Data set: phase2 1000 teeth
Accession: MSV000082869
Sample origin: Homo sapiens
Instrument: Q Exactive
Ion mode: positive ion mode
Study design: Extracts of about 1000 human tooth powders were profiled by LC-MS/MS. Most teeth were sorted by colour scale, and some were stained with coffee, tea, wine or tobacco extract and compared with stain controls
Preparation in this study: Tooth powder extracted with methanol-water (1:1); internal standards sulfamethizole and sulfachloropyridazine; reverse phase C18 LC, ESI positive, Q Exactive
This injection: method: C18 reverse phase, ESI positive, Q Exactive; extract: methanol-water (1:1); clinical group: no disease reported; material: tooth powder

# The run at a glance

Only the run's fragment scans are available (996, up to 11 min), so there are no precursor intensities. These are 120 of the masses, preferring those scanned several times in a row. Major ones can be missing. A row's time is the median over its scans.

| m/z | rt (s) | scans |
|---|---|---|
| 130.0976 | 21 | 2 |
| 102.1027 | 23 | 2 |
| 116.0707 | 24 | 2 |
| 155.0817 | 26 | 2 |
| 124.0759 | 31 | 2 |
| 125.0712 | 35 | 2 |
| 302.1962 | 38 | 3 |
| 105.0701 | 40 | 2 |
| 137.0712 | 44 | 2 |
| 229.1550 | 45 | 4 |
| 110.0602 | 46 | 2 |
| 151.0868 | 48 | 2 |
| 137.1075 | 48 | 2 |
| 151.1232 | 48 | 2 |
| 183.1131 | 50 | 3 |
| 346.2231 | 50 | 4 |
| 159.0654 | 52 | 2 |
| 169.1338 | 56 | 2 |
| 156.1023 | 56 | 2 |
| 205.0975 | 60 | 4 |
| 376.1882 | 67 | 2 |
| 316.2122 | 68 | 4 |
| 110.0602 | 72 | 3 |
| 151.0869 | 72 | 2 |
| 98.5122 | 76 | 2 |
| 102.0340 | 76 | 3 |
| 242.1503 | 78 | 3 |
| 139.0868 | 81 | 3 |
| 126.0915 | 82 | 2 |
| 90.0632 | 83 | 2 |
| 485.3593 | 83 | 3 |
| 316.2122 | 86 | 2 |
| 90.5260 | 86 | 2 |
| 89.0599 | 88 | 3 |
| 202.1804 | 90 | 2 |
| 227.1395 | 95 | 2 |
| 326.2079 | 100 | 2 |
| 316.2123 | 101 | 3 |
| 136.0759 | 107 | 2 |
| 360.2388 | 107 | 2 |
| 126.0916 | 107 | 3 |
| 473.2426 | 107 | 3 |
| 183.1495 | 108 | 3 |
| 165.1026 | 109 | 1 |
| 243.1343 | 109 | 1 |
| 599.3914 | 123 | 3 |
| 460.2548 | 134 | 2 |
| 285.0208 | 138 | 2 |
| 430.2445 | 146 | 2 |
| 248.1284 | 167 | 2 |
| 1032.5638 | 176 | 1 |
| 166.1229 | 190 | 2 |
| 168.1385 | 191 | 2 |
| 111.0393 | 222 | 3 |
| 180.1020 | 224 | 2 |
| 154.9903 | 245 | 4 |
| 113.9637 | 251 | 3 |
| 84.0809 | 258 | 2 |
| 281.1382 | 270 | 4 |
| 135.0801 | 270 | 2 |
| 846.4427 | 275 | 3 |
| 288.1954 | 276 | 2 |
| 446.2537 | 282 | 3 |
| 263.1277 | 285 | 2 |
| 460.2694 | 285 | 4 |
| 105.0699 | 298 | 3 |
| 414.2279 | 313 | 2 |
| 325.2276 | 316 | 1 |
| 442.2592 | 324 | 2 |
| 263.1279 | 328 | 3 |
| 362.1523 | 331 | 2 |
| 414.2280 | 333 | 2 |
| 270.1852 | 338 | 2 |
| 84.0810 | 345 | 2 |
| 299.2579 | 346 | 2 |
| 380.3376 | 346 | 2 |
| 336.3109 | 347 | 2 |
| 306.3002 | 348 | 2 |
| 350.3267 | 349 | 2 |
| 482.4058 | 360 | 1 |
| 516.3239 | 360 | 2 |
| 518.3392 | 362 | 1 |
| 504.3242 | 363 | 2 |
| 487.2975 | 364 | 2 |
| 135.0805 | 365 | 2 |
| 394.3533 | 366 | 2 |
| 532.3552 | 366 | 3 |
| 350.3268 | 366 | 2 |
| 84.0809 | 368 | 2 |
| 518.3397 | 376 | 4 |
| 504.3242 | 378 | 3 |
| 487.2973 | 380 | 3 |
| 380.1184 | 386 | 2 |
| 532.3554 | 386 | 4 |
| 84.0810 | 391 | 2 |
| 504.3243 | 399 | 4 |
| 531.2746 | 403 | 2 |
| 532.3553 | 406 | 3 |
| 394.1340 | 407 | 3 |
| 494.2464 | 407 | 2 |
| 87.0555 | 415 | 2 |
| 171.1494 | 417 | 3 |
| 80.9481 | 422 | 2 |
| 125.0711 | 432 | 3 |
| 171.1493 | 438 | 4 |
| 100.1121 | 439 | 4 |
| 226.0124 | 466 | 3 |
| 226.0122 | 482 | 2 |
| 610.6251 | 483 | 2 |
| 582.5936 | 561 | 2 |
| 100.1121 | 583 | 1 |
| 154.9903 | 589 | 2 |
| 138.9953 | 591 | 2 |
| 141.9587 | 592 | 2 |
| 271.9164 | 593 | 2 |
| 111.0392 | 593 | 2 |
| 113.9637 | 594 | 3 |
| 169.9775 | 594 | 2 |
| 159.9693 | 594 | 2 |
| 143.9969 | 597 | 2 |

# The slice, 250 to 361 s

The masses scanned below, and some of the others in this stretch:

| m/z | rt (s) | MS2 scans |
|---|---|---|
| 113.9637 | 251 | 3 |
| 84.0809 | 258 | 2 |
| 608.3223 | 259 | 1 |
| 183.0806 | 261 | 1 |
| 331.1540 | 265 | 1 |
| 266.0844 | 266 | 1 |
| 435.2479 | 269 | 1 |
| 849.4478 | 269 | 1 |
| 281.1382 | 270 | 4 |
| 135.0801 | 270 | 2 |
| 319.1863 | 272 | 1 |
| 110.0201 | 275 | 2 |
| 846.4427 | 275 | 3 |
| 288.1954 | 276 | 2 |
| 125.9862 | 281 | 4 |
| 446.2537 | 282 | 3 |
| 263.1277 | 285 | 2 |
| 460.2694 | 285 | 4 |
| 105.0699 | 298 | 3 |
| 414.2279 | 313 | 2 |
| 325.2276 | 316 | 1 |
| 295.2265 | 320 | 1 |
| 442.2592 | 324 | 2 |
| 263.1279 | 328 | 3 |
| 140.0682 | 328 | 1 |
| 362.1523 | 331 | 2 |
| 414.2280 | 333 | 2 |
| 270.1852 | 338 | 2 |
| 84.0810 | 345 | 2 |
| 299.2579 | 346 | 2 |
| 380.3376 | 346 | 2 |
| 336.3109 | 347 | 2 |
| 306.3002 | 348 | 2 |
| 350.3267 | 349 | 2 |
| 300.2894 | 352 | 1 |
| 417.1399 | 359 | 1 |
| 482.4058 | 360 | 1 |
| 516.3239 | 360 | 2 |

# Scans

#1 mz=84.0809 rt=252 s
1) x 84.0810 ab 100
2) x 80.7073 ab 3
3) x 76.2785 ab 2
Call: Ion formula C5H10N+; adduct and structure open. A better scan would help confirm this.

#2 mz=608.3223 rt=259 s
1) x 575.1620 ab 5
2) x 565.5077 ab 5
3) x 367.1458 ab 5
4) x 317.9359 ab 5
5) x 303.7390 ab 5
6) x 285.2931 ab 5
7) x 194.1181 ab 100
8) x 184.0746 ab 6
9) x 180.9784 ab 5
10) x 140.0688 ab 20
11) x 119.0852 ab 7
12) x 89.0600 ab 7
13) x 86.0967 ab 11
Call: Fragments with one fitting formula: 119.0852 C9H11+, 89.0600 C4H9O2+, 86.0967 C5H12N+. Formula: undetermined. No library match.

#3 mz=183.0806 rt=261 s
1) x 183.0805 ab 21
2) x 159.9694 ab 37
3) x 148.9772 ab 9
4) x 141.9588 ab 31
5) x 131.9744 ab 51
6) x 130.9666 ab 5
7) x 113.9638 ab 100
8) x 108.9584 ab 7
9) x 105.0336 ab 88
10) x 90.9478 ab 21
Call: Precursor loses C6H6 to 105.0336. Ion formula probably C13H11O+. Some main peaks are unassigned, so the spectrum may be mixed.

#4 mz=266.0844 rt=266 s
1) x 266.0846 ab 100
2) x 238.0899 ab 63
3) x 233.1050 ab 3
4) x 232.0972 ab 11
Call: Reads as metal adduct ion.

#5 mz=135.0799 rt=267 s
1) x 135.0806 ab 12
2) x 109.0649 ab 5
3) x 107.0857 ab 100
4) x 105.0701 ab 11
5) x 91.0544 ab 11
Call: Precursor loses CO to 107.0857, CH2O to 105.0701. Peaks explained: 107.0857 C8H11+, 91.0544 C7H7+. C9H11O+; most likely C9H10O as [M+H]+. No structure assigned. Likely class: Benzene and substituted derivatives.
Ranked candidates for C9H10O [M+H]+:
3,4-Dimethylbenzaldehyde, Cc1ccc(C=O)cc1C: 0.15
2,4-Dimethylbenzaldehyde, Cc1ccc(C=O)c(C)c1: 0.07
3,5-Dimethylbenzaldehyde, Cc1cc(C)cc(C=O)c1: 0.04
not listed: 0.74

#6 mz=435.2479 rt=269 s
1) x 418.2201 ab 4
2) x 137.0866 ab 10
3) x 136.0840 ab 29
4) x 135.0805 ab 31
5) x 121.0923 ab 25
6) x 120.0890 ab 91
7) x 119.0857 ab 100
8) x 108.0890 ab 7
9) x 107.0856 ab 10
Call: Fragments with one fitting formula: 119.0857 C9H11+, 107.0856 C8H11+. Formula: undetermined. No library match.

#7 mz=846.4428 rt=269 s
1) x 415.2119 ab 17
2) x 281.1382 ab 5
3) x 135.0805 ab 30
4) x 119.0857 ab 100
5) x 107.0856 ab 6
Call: Ion formula probably C48H64NO12+. Another ion of the same compound would help confirm this.

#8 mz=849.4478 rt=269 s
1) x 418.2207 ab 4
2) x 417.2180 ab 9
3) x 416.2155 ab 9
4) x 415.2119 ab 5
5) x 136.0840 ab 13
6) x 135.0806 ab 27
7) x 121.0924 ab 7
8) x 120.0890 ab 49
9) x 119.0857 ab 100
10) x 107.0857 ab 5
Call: Fragments with one fitting formula: 119.0857 C9H11+, 107.0857 C8H11+. Formula: undetermined. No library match.

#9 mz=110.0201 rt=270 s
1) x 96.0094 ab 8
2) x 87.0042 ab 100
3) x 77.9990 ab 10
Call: Reads as inorganic or metal-containing ion. A better scan would help confirm this.

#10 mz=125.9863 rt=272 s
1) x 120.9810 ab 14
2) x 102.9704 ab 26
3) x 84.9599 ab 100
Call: Reads as calcium adduct ion (CaC3H4NO2+).

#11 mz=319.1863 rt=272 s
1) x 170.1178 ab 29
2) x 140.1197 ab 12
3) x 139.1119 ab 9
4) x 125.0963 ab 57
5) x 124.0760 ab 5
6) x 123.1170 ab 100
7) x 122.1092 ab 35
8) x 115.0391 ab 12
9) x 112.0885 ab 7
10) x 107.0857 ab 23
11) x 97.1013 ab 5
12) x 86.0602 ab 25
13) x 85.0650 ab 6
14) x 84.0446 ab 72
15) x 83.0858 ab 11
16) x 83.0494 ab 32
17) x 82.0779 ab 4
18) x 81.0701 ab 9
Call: C14H27N2O6+; most likely C14H23NO6 as [M+NH4]+. No structure assigned. Another ion of the same compound would help confirm this.

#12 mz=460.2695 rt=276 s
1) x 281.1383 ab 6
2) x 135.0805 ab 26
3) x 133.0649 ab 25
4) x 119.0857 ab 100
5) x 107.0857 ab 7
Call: [M+Na]+ of C25H35N5O2; best candidate, uncertain: N=C(N)c1ccc(OCCCC2CCN(CCCOc3ccc(C(=N)N)cc3)CC2)cc1. A better scan would help confirm this.
Ranked candidates for C25H35N5O2 [M+Na]+:
N=C(N)c1ccc(OCCCC2CCN(CCCOc3ccc(C(=N)N)cc3)CC2)cc1: 0.61
not listed: 0.39

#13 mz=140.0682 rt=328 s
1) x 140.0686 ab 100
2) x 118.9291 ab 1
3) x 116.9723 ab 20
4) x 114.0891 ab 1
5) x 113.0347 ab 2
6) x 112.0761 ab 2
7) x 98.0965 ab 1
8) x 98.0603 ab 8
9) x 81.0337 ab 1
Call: Fragments with one fitting formula: 98.0603 C5H8NO+. Formula: undetermined. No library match.

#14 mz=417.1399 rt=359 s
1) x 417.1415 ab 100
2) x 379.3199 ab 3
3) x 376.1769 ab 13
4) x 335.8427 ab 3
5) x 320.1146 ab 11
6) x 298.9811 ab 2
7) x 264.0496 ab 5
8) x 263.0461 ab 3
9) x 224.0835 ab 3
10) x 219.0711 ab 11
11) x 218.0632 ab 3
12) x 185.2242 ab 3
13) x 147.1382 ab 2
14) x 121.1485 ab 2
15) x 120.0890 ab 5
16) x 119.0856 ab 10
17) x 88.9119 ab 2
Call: Fragments with one fitting formula: 147.1382 C8H19O2+, 119.0856 C9H11+. Formula: undetermined. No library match.

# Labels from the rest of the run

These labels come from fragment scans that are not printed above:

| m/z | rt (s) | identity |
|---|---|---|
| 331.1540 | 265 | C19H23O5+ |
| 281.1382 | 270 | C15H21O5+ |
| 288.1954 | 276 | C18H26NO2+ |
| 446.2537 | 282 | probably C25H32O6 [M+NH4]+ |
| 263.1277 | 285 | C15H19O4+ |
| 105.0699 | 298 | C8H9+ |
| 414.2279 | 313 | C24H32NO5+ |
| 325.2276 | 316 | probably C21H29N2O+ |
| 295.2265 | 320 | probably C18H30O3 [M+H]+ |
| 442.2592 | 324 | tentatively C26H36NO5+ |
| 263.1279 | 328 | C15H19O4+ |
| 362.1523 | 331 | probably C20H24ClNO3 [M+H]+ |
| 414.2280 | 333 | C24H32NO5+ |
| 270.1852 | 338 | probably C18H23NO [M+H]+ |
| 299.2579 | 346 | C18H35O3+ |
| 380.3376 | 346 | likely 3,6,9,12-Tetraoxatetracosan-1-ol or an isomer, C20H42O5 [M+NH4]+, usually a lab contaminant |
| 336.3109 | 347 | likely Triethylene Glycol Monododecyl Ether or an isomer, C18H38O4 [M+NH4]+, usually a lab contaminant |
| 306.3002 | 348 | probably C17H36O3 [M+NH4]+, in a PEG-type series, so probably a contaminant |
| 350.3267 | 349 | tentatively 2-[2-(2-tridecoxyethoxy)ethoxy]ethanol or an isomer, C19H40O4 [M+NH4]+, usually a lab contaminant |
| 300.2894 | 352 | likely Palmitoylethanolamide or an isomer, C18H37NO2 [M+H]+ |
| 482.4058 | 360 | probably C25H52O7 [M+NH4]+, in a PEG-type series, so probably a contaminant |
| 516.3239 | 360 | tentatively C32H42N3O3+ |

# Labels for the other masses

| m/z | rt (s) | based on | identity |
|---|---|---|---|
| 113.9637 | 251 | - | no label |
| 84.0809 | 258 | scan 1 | probably C5H10N+ |
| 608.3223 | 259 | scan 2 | no label |
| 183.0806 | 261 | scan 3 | tentatively C13H11O+ (the spectrum may be mixed) |
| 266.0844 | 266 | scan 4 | probably a metal adduct ion |
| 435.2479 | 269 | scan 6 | no label |
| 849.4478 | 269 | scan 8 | no label |
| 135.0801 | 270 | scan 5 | probably C9H10O [M+H]+ |
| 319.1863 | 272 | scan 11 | probably C14H23NO6 [M+NH4]+ |
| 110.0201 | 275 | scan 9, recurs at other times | probably an inorganic or metal-containing ion (perhaps background, or a peak's tail) |
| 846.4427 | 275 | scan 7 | tentatively C48H64NO12+ |
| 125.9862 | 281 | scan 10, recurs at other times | probably a calcium adduct ion (perhaps background, or a peak's tail) |
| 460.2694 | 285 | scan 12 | tentatively N=C(N)c1ccc(OCCCC2CCN(CCCOc3ccc(C(=N)N)cc3)CC2)cc1, C25H35N5O2 [M+Na]+ |
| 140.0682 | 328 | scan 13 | no label |
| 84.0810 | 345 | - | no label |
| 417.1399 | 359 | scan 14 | no label |